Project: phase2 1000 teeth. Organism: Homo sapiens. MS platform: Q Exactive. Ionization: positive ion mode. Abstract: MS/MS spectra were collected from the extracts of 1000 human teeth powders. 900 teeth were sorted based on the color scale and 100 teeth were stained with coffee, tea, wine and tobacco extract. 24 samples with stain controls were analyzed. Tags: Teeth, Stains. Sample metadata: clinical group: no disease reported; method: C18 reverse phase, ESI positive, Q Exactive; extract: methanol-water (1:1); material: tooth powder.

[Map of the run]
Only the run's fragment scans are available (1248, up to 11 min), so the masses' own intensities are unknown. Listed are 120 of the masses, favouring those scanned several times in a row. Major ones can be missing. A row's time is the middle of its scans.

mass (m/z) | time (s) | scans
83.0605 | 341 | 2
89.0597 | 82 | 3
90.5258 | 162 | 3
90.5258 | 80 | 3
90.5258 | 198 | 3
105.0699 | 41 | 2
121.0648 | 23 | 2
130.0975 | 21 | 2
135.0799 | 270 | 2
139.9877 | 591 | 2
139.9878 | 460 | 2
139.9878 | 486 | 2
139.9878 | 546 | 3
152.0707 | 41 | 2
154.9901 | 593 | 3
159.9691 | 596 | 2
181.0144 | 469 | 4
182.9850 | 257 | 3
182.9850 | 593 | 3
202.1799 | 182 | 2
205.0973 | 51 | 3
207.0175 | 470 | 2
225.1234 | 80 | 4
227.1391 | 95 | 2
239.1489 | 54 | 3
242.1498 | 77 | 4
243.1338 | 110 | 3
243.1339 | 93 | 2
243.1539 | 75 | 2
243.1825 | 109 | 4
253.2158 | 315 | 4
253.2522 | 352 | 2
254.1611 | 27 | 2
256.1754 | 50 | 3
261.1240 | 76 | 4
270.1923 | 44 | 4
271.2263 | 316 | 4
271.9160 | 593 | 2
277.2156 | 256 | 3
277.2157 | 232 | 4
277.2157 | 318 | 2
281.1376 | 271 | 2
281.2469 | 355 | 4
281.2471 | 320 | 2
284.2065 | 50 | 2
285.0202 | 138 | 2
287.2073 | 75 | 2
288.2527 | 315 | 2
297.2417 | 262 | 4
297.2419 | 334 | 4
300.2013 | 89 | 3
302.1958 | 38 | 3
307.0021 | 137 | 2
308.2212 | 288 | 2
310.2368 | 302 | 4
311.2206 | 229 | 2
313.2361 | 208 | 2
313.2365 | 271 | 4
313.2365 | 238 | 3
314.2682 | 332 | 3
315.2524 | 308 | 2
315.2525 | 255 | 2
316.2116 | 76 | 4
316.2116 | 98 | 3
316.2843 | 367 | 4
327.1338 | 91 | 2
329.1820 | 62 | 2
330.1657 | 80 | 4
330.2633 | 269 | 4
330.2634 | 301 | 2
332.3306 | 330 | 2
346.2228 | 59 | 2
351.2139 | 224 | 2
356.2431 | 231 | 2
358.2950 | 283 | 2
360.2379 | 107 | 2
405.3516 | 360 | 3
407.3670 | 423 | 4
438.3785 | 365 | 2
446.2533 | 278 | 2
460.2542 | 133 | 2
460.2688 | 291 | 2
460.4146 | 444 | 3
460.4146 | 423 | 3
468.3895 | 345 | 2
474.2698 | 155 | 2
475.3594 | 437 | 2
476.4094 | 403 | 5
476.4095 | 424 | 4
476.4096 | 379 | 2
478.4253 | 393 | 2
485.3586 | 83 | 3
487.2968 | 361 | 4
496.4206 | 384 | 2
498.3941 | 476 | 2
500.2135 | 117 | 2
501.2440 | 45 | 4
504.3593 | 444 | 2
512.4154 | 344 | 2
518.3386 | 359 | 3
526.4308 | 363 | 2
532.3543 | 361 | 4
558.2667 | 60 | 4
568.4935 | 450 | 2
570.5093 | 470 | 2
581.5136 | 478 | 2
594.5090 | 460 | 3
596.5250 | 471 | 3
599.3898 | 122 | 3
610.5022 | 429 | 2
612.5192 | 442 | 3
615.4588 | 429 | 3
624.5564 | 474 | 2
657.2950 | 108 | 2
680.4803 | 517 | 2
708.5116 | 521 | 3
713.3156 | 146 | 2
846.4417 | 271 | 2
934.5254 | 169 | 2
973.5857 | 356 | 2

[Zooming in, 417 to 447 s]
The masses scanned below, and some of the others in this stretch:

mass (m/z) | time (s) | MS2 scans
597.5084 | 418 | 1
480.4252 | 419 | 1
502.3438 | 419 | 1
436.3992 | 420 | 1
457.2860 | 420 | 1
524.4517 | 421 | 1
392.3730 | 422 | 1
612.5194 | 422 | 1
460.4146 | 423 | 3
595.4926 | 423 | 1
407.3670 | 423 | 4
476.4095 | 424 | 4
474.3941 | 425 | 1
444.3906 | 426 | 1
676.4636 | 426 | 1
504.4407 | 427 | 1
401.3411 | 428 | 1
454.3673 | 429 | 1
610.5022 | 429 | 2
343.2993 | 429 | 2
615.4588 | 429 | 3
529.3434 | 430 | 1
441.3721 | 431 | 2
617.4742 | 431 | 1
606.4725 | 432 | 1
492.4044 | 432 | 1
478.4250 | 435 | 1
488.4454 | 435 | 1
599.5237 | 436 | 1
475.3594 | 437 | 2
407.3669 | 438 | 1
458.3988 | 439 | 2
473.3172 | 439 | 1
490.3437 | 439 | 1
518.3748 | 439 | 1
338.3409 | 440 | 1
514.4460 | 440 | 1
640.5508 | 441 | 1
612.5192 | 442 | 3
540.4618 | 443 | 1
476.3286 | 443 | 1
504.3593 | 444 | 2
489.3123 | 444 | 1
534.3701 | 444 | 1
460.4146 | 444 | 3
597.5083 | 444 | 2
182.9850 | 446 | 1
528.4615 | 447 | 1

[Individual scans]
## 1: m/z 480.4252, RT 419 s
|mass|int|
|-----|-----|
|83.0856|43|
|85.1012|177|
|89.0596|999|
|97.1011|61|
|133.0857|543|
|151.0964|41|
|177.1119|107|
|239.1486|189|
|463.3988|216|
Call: [M+NH4]+ of C26H54O6; a weak lead is 2-[2-[2-[2-(2-hexadecoxyethoxy)ethoxy]ethoxy]ethoxy]ethanol, CCCCCCCCCCCCCCCCOCCOCCOCCOCCOCCO or something close to it. Estimated probability 0.69. Class: Organooxygen compounds.
Peaks: m/z 83.0856 C6H11+ | m/z 85.1012 C6H13+ | m/z 97.1011 C7H13+ | m/z 151.0964 C6H15O4+ | m/z 239.1486 C10H23O6+ | m/z 463.3988 C26H55O6+ (NH3 lost)

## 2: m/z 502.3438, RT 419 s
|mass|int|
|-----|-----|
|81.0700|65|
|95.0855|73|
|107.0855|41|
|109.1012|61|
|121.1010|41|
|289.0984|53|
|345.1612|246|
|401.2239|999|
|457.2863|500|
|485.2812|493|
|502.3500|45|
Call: Mass differences fit C2H7N to 457.2863. Low-mass fragments fit 109.1012 C8H13+, 95.0855 C7H11+, 81.0700 C6H9+. Formula: undetermined. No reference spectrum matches.

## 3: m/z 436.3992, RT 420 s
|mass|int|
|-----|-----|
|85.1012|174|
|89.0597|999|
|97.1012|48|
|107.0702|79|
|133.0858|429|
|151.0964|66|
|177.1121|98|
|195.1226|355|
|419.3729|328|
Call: [M+NH4]+ of C24H50O5; probably 2-[2-[2-(2-hexadecoxyethoxy)ethoxy]ethoxy]ethanol, CCCCCCCCCCCCCCCCOCCOCCOCCOCCO or a near isomer. Estimated probability 0.73.
Peaks: m/z 85.1012 C6H13+ | m/z 97.1012 C7H13+ | m/z 107.0702 C4H11O3+ | m/z 151.0964 C6H15O4+ | m/z 195.1226 C8H19O5+ | m/z 419.3729 C24H51O5+ (NH3 lost)

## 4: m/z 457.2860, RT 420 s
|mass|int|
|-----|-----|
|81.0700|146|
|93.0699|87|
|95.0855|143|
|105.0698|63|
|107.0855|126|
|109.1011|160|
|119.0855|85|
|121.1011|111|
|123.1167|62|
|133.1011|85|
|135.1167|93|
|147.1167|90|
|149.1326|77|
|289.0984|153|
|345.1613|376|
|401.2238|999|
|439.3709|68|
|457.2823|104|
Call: Best ion formula, uncertain: C28H42O3P+. A better scan would help confirm this. Estimated probability 0.68.
Ranked candidates for C28H41O3P [M+H]+: CC(C)(C)c1cc(C(C)(C)C)c2op(O)oc3c(C(C)(C)C)cc(C(C)(C)C)cc3c2c1, p=17% | none of these, p=83%
Peaks: m/z 81.0700 C6H9+ | m/z 93.0699 C7H9+ | m/z 95.0855 C7H11+ | m/z 105.0698 C8H9+ | m/z 107.0855 C8H11+ | m/z 109.1011 C8H13+ | m/z 119.0855 C9H11+ | m/z 121.1011 C9H13+ | m/z 123.1167 C9H15+ | m/z 133.1011 C10H13+ | m/z 135.1167 C10H15+ | m/z 147.1167 C11H15+ | m/z 149.1326 C11H17+ | m/z 289.0984 C16H18O3P+ | m/z 345.1613 C20H26O3P+ | m/z 401.2238 C24H34O3P+ (C4H8 lost) | m/z 457.2823 C28H42O3P+ (precursor)

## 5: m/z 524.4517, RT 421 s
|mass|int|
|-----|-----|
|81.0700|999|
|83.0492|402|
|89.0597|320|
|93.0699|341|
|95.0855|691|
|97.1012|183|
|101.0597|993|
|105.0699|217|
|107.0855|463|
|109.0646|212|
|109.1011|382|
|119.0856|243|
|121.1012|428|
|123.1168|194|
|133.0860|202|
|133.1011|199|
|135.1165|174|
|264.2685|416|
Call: Ion formula C28H62NO7+; adduct and structure open. A better scan would help confirm this. Estimated probability 0.93.
Peaks: m/z 81.0700 C6H9+ | m/z 83.0492 C5H7O+ | m/z 93.0699 C7H9+ | m/z 95.0855 C7H11+ | m/z 97.1012 C7H13+ | m/z 101.0597 C5H9O2+ | m/z 105.0699 C8H9+ | m/z 107.0855 C8H11+ | m/z 109.0646 C7H9O+ | m/z 109.1011 C8H13+ | m/z 119.0856 C9H11+ | m/z 121.1012 C9H13+ | m/z 123.1168 C9H15+ | m/z 133.1011 C10H13+ | m/z 135.1165 C10H15+ | m/z 264.2685 C18H34N+

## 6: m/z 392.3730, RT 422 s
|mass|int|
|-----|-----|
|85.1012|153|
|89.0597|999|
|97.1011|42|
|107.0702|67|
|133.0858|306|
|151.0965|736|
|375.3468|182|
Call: [M+NH4]+ of C22H46O4; probably 2-[2-(2-hexadecoxyethoxy)ethoxy]ethanol, CCCCCCCCCCCCCCCCOCCOCCOCCO or a near isomer. Estimated probability 0.71. Class: Organooxygen compounds.
Peaks: m/z 85.1012 C6H13+ | m/z 97.1011 C7H13+ | m/z 107.0702 C4H11O3+ | m/z 151.0965 C6H15O4+ | m/z 375.3468 C22H47O4+ (NH3 lost)

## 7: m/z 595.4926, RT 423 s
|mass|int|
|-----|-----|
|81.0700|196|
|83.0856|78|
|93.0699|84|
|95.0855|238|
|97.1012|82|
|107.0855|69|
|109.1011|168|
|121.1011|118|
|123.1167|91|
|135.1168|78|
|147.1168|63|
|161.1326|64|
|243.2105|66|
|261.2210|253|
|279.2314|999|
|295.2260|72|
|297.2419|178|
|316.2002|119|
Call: Ion formula C36H67O6+; adduct and structure open. Estimated probability 0.92.
Peaks: m/z 81.0700 C6H9+ | m/z 83.0856 C6H11+ | m/z 93.0699 C7H9+ | m/z 95.0855 C7H11+ | m/z 97.1012 C7H13+ | m/z 107.0855 C8H11+ | m/z 109.1011 C8H13+ | m/z 121.1011 C9H13+ | m/z 123.1167 C9H15+ | m/z 135.1168 C10H15+ | m/z 147.1168 C11H15+ | m/z 161.1326 C12H17+ | m/z 243.2105 C18H27+ | m/z 261.2210 C18H29O+ | m/z 279.2314 C18H31O2+ | m/z 295.2260 C18H31O3+ | m/z 297.2419 C18H33O3+

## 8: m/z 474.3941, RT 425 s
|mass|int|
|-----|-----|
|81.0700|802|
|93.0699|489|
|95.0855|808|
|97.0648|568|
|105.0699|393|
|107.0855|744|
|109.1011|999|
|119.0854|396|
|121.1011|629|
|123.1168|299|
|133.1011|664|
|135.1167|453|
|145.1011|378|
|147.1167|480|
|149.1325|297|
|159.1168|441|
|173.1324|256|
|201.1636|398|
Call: Ion formula C30H52NO3+; adduct and structure open. Estimated probability 1.00. Class: Prenol lipids.
Peaks: m/z 81.0700 C6H9+ | m/z 93.0699 C7H9+ | m/z 95.0855 C7H11+ | m/z 97.0648 C6H9O+ | m/z 105.0699 C8H9+ | m/z 107.0855 C8H11+ | m/z 109.1011 C8H13+ | m/z 119.0854 C9H11+ | m/z 121.1011 C9H13+ | m/z 123.1168 C9H15+ | m/z 133.1011 C10H13+ | m/z 135.1167 C10H15+ | m/z 145.1011 C11H13+ | m/z 147.1167 C11H15+ | m/z 149.1325 C11H17+ | m/z 159.1168 C12H15+ | m/z 173.1324 C13H17+ | m/z 201.1636 C15H21+

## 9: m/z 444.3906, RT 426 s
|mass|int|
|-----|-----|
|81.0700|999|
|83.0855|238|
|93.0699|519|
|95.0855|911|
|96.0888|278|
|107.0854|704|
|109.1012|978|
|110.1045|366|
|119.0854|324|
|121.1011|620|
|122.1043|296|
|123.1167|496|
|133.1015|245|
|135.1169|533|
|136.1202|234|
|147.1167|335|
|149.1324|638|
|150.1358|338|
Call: Low-mass fragments fit 149.1324 C11H17+, 147.1167 C11H15+, 135.1169 C10H15+, 133.1015 C10H13+, 123.1167 C9H15+, 121.1011 C9H13+, 119.0854 C9H11+, 109.1012 C8H13+, 107.0854 C8H11+, 95.0855 C7H11+, 93.0699 C7H9+, 83.0855 C6H11+, 81.0700 C6H9+. Formula: undetermined. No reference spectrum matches.

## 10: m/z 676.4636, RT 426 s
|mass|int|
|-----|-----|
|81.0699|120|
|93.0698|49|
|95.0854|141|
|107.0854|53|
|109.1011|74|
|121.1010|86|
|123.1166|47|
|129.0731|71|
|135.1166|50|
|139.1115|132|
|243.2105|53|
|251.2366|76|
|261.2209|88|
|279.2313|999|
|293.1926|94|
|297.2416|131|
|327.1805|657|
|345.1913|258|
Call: Low-mass fragments fit 139.1115 C9H15O+, 135.1166 C10H15+, 121.1010 C9H13+, 109.1011 C8H13+, 107.0854 C8H11+, 95.0854 C7H11+, 81.0699 C6H9+. Formula: undetermined. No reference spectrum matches.

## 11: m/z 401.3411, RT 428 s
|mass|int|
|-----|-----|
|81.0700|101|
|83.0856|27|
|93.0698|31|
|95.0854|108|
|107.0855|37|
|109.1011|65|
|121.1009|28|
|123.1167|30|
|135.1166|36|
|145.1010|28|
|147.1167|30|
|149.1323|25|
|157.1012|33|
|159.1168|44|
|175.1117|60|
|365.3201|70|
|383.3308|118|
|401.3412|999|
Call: [M+H]+ of 7-Oxocholesterol (C27H44O2); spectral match. CC(C)CCCC(C)C1CCC2C3C(=O)C=C4CC(O)CCC4(C)C3CCC12C The isomer Calcidiol (C=C1CCC(O)CC1=CC=C1CCCC2(C)C1CCC2C(C)CCCC(C)(C)O) fits about as well. Compound class: Lipids and lipid-like molecules / Steroids and steroid derivatives.
Peaks: m/z 81.0700 C6H9+ | m/z 83.0856 C6H11+ | m/z 93.0698 C7H9+ | m/z 95.0854 C7H11+ | m/z 107.0855 C8H11+ | m/z 109.1011 C8H13+ | m/z 121.1009 C9H13+ | m/z 123.1167 C9H15+ | m/z 135.1166 C10H15+ | m/z 145.1010 C11H13+ | m/z 147.1167 C11H15+ | m/z 149.1323 C11H17+ | m/z 157.1012 C12H13+ | m/z 159.1168 C12H15+ | m/z 175.1117 C12H15O+ | m/z 365.3201 C27H41+ (2 H2O lost) | m/z 383.3308 C27H43O+ (H2O lost) | m/z 401.3412 C27H45O2+ (precursor)

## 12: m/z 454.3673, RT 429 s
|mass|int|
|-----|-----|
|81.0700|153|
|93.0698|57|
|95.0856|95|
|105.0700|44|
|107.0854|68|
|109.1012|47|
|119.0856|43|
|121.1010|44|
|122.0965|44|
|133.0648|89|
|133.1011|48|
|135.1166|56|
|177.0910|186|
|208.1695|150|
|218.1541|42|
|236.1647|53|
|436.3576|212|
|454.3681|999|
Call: Ion formula C30H48NO2+; adduct and structure open. Estimated probability 1.00.
Peaks: m/z 81.0700 C6H9+ | m/z 93.0698 C7H9+ | m/z 95.0856 C7H11+ | m/z 105.0700 C8H9+ | m/z 107.0854 C8H11+ | m/z 109.1012 C8H13+ | m/z 119.0856 C9H11+ | m/z 121.1010 C9H13+ | m/z 122.0965 C8H12N+ | m/z 133.0648 C9H9O+ | m/z 133.1011 C10H13+ | m/z 135.1166 C10H15+ | m/z 177.0910 C11H13O2+ | m/z 208.1695 C13H22NO+ | m/z 218.1541 C14H20NO+ | m/z 236.1647 C14H22NO2+ | m/z 436.3576 C30H46NO+ (H2O lost) | m/z 454.3681 C30H48NO2+ (precursor)

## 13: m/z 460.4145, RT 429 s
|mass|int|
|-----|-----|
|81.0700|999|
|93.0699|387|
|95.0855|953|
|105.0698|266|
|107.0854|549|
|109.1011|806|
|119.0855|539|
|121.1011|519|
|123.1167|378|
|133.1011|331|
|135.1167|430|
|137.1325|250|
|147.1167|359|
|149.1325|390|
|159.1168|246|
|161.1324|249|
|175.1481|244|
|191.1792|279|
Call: Likely formula C30H50O2 ([M+NH4]+, ion C30H54NO2+). Estimated probability 0.94. Class: Prenol lipids.
Ranked candidates for C30H50O2 [M+NH4]+: diepoxysqualene, CC(=CCCC=C(C)CCC=C(C)CCC1OC1(C)C)CCC=C(C)CCC1OC1(C)C, p=20% | CC(=CCCC=C(C)CCC1OC1(C)C)CCC=C(C)CCC=C(C)CCC1OC1(C)C, p=3% | none of these, p=77%
Peaks: m/z 81.0700 C6H9+ | m/z 93.0699 C7H9+ | m/z 95.0855 C7H11+ | m/z 105.0698 C8H9+ | m/z 107.0854 C8H11+ | m/z 109.1011 C8H13+ | m/z 119.0855 C9H11+ | m/z 121.1011 C9H13+ | m/z 123.1167 C9H15+ | m/z 133.1011 C10H13+ | m/z 135.1167 C10H15+ | m/z 137.1325 C10H17+ | m/z 147.1167 C11H15+ | m/z 149.1325 C11H17+ | m/z 159.1168 C12H15+ | m/z 161.1324 C12H17+ | m/z 175.1481 C13H19+ | m/z 191.1792 C14H23+

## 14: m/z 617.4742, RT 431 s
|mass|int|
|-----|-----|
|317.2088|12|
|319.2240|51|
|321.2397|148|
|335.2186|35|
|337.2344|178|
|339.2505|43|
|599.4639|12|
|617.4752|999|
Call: Likely formula C36H66O6 ([M+Na]+, ion C36H66NaO6+). Estimated probability 0.97. Class: Fatty Acyls.
Peaks: m/z 317.2088 C18H30NaO3+ | m/z 319.2240 C18H32NaO3+ | m/z 321.2397 C18H34NaO3+ | m/z 335.2186 C18H32NaO4+ | m/z 337.2344 C18H34NaO4+ | m/z 339.2505 C18H36NaO4+ | m/z 599.4639 C36H64NaO5+ (H2O lost) | m/z 617.4752 C36H66NaO6+ (precursor)

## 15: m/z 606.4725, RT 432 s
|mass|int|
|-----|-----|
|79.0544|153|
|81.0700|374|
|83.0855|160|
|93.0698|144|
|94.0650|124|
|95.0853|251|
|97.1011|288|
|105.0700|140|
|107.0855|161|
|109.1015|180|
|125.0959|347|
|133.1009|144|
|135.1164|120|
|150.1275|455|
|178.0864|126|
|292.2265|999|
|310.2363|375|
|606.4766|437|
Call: Best ion formula, uncertain: C36H64NO6+. Estimated probability 0.89.
Peaks: m/z 79.0544 C6H7+ | m/z 81.0700 C6H9+ | m/z 83.0855 C6H11+ | m/z 93.0698 C7H9+ | m/z 94.0650 C6H8N+ | m/z 95.0853 C7H11+ | m/z 97.1011 C7H13+ | m/z 105.0700 C8H9+ | m/z 107.0855 C8H11+ | m/z 109.1015 C8H13+ | m/z 125.0959 C8H13O+ | m/z 133.1009 C10H13+ | m/z 135.1164 C10H15+ | m/z 150.1275 C10H16N+ | m/z 178.0864 C10H12NO2+ | m/z 292.2265 C18H30NO2+ | m/z 606.4766 C36H64NO6+ (precursor)

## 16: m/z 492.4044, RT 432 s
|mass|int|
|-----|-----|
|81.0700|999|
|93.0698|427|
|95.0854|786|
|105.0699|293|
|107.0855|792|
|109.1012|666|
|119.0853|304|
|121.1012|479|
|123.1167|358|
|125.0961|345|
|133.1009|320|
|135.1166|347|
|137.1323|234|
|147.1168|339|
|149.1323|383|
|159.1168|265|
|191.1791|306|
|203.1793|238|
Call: Likely formula C30H50O4 ([M+NH4]+, ion C30H54NO4+). Estimated probability 0.81. Class: Prenol lipids.
Ranked candidates for C30H50O4 [M+NH4]+: eichlerianic acid, C=C(C)C1CCC2(C)C(CCC3C(C4(C)CCC(C(C)(C)O)O4)CCC32C)C1(C)CCC(=O)O, p=18% | CC(C)=CCCC(C)=CCCC(C)=CCCC=C(C)CC=CC1(C)CCC(C(C)(C)OO)OO1, p=5% | C=C(C)C(=O)CCC(C)(O)C1CCC2(C)C1C(O)CC1C3(C)CCC(O)C(C)(C)C3CCC12C, p=5% | none of these, p=72%
Peaks: m/z 81.0700 C6H9+ | m/z 93.0698 C7H9+ | m/z 95.0854 C7H11+ | m/z 105.0699 C8H9+ | m/z 107.0855 C8H11+ | m/z 109.1012 C8H13+ | m/z 119.0853 C9H11+ | m/z 121.1012 C9H13+ | m/z 123.1167 C9H15+ | m/z 125.0961 C8H13O+ | m/z 133.1009 C10H13+ | m/z 135.1166 C10H15+ | m/z 137.1323 C10H17+ | m/z 147.1168 C11H15+ | m/z 149.1323 C11H17+ | m/z 159.1168 C12H15+ | m/z 191.1791 C14H23+ | m/z 203.1793 C15H23+

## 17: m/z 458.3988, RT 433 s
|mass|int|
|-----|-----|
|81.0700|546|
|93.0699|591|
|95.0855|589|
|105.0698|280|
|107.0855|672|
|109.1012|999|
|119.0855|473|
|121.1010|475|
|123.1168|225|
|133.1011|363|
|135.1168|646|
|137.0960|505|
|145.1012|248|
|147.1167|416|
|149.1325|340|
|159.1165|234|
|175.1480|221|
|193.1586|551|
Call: Likely formula C30H48O2 ([M+NH4]+, ion C30H52NO2+). Estimated probability 0.92. Class: Prenol lipids.
Peaks: m/z 81.0700 C6H9+ | m/z 93.0699 C7H9+ | m/z 95.0855 C7H11+ | m/z 105.0698 C8H9+ | m/z 107.0855 C8H11+ | m/z 109.1012 C8H13+ | m/z 119.0855 C9H11+ | m/z 121.1010 C9H13+ | m/z 123.1168 C9H15+ | m/z 133.1011 C10H13+ | m/z 135.1168 C10H15+ | m/z 137.0960 C9H13O+ | m/z 145.1012 C11H13+ | m/z 147.1167 C11H15+ | m/z 149.1325 C11H17+ | m/z 159.1165 C12H15+ | m/z 175.1480 C13H19+ | m/z 193.1586 C13H21O+

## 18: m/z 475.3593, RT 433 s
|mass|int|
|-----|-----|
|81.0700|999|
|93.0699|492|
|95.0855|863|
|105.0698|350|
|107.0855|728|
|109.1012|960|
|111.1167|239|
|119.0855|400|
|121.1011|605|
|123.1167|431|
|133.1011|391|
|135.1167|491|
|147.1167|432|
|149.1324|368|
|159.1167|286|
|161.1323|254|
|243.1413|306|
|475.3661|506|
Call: Tentative formulas, best first: C30H51O2S+ 0.69. Assuming C30H51O2S+: fragments: 243.1413 C13H23O2S+, 161.1323 C12H17+, 159.1167 C12H15+, 149.1324 C11H17+, 147.1167 C11H15+, 135.1167 C10H15+, 133.1011 C10H13+, 123.1167 C9H15+, 121.1011 C9H13+, 119.0855 C9H11+, 111.1167 C8H15+, 109.1012 C8H13+, 107.0855 C8H11+, 105.0698 C8H9+, 95.0855 C7H11+, 93.0699 C7H9+, 81.0700 C6H9+. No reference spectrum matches.

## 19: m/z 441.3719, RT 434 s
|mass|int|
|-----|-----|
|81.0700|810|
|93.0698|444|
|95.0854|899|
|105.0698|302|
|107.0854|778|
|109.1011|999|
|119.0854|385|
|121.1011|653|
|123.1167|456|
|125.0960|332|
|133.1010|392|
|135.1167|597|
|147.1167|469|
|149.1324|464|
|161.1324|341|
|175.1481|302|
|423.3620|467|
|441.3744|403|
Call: Ion formula C30H49O2+; adduct and structure open. Estimated probability 1.00. Class: Prenol lipids.
Ranked candidates for C30H48O2 [M+H]+: allobetulone, CC1(C)CCC23CCC4(C)C(CCC5C6(C)CCC(=O)C(C)(C)C6CCC54C)C2C1OC3, p=8% | Betulinaldehyde, C=C(C)C1CCC2(C=O)CCC3(C)C(CCC4C5(C)CCC(O)C(C)(C)C5CCC43C)C12, p=4% | CC1(C)CCC23CCC4(C)C(CCC5C6(C)C(=O)CCC(C)(C)C6CCC54C)C2C1OC3, p=4% | C=C(C=O)C1CCC2(C)CCC3(C)C(CCC4C5(C)CCC(O)C(C)(C)C5CCC43C)C12, p=3% | none of these, p=81%
Peaks: m/z 81.0700 C6H9+ | m/z 93.0698 C7H9+ | m/z 95.0854 C7H11+ | m/z 105.0698 C8H9+ | m/z 107.0854 C8H11+ | m/z 109.1011 C8H13+ | m/z 119.0854 C9H11+ | m/z 121.1011 C9H13+ | m/z 123.1167 C9H15+ | m/z 125.0960 C8H13O+ | m/z 133.1010 C10H13+ | m/z 135.1167 C10H15+ | m/z 147.1167 C11H15+ | m/z 149.1324 C11H17+ | m/z 161.1324 C12H17+ | m/z 175.1481 C13H19+ | m/z 423.3620 C30H47O+ (H2O lost) | m/z 441.3744 C30H49O2+ (precursor)

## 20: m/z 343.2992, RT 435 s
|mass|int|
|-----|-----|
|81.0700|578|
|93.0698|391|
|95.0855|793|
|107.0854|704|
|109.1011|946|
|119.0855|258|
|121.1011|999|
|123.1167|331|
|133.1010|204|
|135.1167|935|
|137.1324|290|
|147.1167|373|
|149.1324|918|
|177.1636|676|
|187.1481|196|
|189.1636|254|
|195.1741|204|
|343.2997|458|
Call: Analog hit: 24(S)-hydroxycholesterol | CC(C)C(O)CCC(C)C1CCC2C3CC=C4CC(O)CCC4(C)C3CCC12C | [M+H-H2O]+ | delta -42.0470 | -C3H6. Ion formula C24H39O+. The formula is firmer than the structure.
Peaks: m/z 81.0700 C6H9+ | m/z 93.0698 C7H9+ | m/z 95.0855 C7H11+ | m/z 107.0854 C8H11+ | m/z 109.1011 C8H13+ | m/z 119.0855 C9H11+ | m/z 121.1011 C9H13+ | m/z 123.1167 C9H15+ | m/z 133.1010 C10H13+ | m/z 135.1167 C10H15+ | m/z 137.1324 C10H17+ | m/z 147.1167 C11H15+ | m/z 149.1324 C11H17+ | m/z 177.1636 C13H21+ | m/z 187.1481 C14H19+ | m/z 189.1636 C14H21+ | m/z 343.2997 C24H39O+ (precursor)

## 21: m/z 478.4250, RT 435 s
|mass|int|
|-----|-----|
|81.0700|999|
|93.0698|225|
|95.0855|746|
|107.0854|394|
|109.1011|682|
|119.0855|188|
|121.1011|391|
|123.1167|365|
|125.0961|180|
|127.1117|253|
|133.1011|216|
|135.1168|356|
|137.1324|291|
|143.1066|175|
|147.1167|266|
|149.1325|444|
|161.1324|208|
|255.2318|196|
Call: Likely formula C30H52O3 ([M+NH4]+, ion C30H56NO3+). Estimated probability 0.95. Class: Prenol lipids.
Ranked candidates for C30H52O3 [M+NH4]+: Protopanaxadiol, CC(C)=CCCC(C)(O)C1CCC2(C)C1C(O)CC1C3(C)CCC(O)C(C)(C)C3CCC12C, p=8% | Cycloartane-3,24,25-triol, CC(CCC(O)C(C)(C)O)C1CCC2(C)C3CCC4C(C)(C)C(O)CCC45CC35CCC12C, p=6% | CC(=CCCC=C(C)CCC1C2(C)CCC(O2)C1(C)C)CCC=C(C)CCC(O)C(C)(C)O, p=4% | Panaxadiol, CC1(C)CCCC(C)(C2CCC3(C)C2C(O)CC2C4(C)CCC(O)C(C)(C)C4CCC23C)O1, p=4% | none of these, p=78%
Peaks: m/z 81.0700 C6H9+ | m/z 93.0698 C7H9+ | m/z 95.0855 C7H11+ | m/z 107.0854 C8H11+ | m/z 109.1011 C8H13+ | m/z 119.0855 C9H11+ | m/z 121.1011 C9H13+ | m/z 123.1167 C9H15+ | m/z 125.0961 C8H13O+ | m/z 127.1117 C8H15O+ | m/z 133.1011 C10H13+ | m/z 135.1168 C10H15+ | m/z 137.1324 C10H17+ | m/z 143.1066 C8H15O2+ | m/z 147.1167 C11H15+ | m/z 149.1325 C11H17+ | m/z 161.1324 C12H17+ | m/z 255.2318 C16H31O2+

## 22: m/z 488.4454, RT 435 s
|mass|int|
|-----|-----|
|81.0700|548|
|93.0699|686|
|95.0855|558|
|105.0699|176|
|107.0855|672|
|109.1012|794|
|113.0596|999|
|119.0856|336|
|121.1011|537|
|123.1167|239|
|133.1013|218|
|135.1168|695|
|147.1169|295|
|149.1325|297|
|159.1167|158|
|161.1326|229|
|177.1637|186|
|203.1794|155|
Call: Ion formula C32H58NO2+; adduct and structure open. Estimated probability 0.98.
Peaks: m/z 81.0700 C6H9+ | m/z 93.0699 C7H9+ | m/z 95.0855 C7H11+ | m/z 105.0699 C8H9+ | m/z 107.0855 C8H11+ | m/z 109.1012 C8H13+ | m/z 113.0596 C6H9O2+ | m/z 119.0856 C9H11+ | m/z 121.1011 C9H13+ | m/z 123.1167 C9H15+ | m/z 133.1013 C10H13+ | m/z 135.1168 C10H15+ | m/z 147.1169 C11H15+ | m/z 149.1325 C11H17+ | m/z 159.1167 C12H15+ | m/z 161.1326 C12H17+ | m/z 177.1637 C13H21+ | m/z 203.1794 C15H23+

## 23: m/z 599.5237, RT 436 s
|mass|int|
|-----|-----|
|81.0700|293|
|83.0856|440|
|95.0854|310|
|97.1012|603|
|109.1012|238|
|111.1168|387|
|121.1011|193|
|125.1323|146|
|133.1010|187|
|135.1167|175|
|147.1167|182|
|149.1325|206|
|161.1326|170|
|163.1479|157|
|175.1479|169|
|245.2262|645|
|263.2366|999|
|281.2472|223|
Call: Best ion formula, uncertain: C36H71O6+. Another ion of the same compound would help confirm this. Estimated probability 0.73.
Peaks: m/z 81.0700 C6H9+ | m/z 83.0856 C6H11+ | m/z 95.0854 C7H11+ | m/z 97.1012 C7H13+ | m/z 109.1012 C8H13+ | m/z 111.1168 C8H15+ | m/z 121.1011 C9H13+ | m/z 125.1323 C9H17+ | m/z 133.1010 C10H13+ | m/z 135.1167 C10H15+ | m/z 147.1167 C11H15+ | m/z 149.1325 C11H17+ | m/z 161.1326 C12H17+ | m/z 163.1479 C12H19+ | m/z 175.1479 C13H19+ | m/z 245.2262 C18H29+ | m/z 263.2366 C18H31O+ | m/z 281.2472 C18H33O2+

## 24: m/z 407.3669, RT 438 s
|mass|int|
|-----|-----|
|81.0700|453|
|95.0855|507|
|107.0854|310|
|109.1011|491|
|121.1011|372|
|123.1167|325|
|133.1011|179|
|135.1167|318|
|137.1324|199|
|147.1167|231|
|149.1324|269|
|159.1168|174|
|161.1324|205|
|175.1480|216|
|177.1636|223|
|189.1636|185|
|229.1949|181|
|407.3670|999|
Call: Ion formula C30H47+; adduct and structure open. Estimated probability 0.97.
Peaks: m/z 81.0700 C6H9+ | m/z 95.0855 C7H11+ | m/z 107.0854 C8H11+ | m/z 109.1011 C8H13+ | m/z 121.1011 C9H13+ | m/z 123.1167 C9H15+ | m/z 133.1011 C10H13+ | m/z 135.1167 C10H15+ | m/z 137.1324 C10H17+ | m/z 147.1167 C11H15+ | m/z 149.1324 C11H17+ | m/z 159.1168 C12H15+ | m/z 161.1324 C12H17+ | m/z 175.1480 C13H19+ | m/z 177.1636 C13H21+ | m/z 189.1636 C14H21+ | m/z 229.1949 C17H25+ | m/z 407.3670 C30H47+ (precursor)

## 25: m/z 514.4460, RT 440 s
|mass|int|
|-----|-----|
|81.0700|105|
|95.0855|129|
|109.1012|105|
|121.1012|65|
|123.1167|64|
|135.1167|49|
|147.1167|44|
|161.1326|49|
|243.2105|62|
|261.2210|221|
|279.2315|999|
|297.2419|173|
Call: Ion formula C30H60NO5+; adduct and structure open. Estimated probability 0.98. Class: Fatty Acyls.
Peaks: m/z 81.0700 C6H9+ | m/z 95.0855 C7H11+ | m/z 109.1012 C8H13+ | m/z 121.1012 C9H13+ | m/z 123.1167 C9H15+ | m/z 135.1167 C10H15+ | m/z 147.1167 C11H15+ | m/z 161.1326 C12H17+ | m/z 243.2105 C18H27+ | m/z 261.2210 C18H29O+ | m/z 279.2315 C18H31O2+ | m/z 297.2419 C18H33O3+

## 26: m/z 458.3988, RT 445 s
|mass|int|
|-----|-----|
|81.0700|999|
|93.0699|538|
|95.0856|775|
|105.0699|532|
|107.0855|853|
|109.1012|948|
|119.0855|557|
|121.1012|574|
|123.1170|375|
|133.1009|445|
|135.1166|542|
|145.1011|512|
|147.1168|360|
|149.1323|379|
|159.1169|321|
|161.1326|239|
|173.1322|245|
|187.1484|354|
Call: Likely formula C30H48O2 ([M+NH4]+, ion C30H52NO2+). Estimated probability 0.92.
Peaks: m/z 81.0700 C6H9+ | m/z 93.0699 C7H9+ | m/z 95.0856 C7H11+ | m/z 105.0699 C8H9+ | m/z 107.0855 C8H11+ | m/z 109.1012 C8H13+ | m/z 119.0855 C9H11+ | m/z 121.1012 C9H13+ | m/z 123.1170 C9H15+ | m/z 133.1009 C10H13+ | m/z 135.1166 C10H15+ | m/z 145.1011 C11H13+ | m/z 147.1168 C11H15+ | m/z 149.1323 C11H17+ | m/z 159.1169 C12H15+ | m/z 161.1326 C12H17+ | m/z 173.1322 C13H17+ | m/z 187.1484 C14H19+

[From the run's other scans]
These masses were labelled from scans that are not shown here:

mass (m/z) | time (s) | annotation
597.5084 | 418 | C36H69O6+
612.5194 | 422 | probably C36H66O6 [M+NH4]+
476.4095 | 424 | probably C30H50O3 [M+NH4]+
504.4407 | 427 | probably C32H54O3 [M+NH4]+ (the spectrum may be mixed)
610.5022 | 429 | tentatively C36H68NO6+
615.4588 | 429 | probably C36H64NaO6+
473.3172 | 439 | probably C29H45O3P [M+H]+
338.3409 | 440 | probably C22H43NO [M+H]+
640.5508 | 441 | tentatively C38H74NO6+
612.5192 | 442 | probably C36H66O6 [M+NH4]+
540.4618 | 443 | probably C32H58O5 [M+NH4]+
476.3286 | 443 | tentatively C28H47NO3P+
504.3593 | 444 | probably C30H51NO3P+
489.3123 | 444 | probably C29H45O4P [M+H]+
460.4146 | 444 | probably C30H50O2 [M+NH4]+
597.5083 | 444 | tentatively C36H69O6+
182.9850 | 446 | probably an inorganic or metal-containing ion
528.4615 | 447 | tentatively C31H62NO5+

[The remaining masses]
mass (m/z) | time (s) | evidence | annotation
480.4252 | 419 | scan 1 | tentatively 2-[2-[2-[2-(2-hexadecoxyethoxy)ethoxy]ethoxy]ethoxy]ethanol or an isomer, C26H54O6 [M+NH4]+, usually a lab contaminant
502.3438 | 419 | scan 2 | not assigned
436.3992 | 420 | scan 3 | likely 2-[2-[2-(2-hexadecoxyethoxy)ethoxy]ethoxy]ethanol or an isomer, C24H50O5 [M+NH4]+, usually a lab contaminant
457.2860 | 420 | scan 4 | tentatively C28H42O3P+
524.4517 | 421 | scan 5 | probably C28H62NO7+
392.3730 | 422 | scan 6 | likely 2-[2-(2-hexadecoxyethoxy)ethoxy]ethanol or an isomer, C22H46O4 [M+NH4]+, usually a lab contaminant
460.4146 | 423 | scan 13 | probably C30H50O2 [M+NH4]+
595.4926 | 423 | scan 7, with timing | probably [M+H]+ of the molecule that gives 612.5194 (C36H66O6)
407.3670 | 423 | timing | probably [M+H-2H2O]+ of the molecule that gives 460.4146 (C30H50O2)
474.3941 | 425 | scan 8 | C30H52NO3+
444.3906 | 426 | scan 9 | not assigned
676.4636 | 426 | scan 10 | not assigned
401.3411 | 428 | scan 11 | putatively 7-Oxocholesterol or an isomer, C27H44O2 [M+H]+
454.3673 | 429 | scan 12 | C30H48NO2+
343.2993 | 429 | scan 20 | C24H39O+
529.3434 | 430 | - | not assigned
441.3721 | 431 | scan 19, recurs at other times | C30H49O2+ (perhaps background, or a peak's tail)
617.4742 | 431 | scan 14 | probably C36H66O6 [M+Na]+
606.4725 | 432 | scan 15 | tentatively C36H64NO6+
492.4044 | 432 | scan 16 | probably C30H50O4 [M+NH4]+
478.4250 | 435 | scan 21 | probably C30H52O3 [M+NH4]+
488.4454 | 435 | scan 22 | C32H58NO2+
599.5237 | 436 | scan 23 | tentatively C36H71O6+
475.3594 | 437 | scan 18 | not assigned
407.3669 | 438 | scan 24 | C30H47+
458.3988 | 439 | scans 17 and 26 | probably C30H48O2 [M+NH4]+
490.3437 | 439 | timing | probably [M+NH4]+ of the molecule that gives 473.3172 (C29H45O3P)
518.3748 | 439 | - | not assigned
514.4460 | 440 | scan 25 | C30H60NO5+
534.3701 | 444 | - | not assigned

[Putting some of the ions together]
- At 422 s, 2 masses probably come from one molecule, C36H66O6: 612.5194 [M+NH4]+ and 595.4926 [M+H]+.
- At 423 s, 2 masses probably come from one molecule, C30H50O2: 460.4146 [M+NH4]+ and 407.3670 [M+H-2H2O]+.
- At 439 s, 2 masses probably come from one molecule, C29H45O3P: 473.3172 [M+H]+ and 490.3437 [M+NH4]+.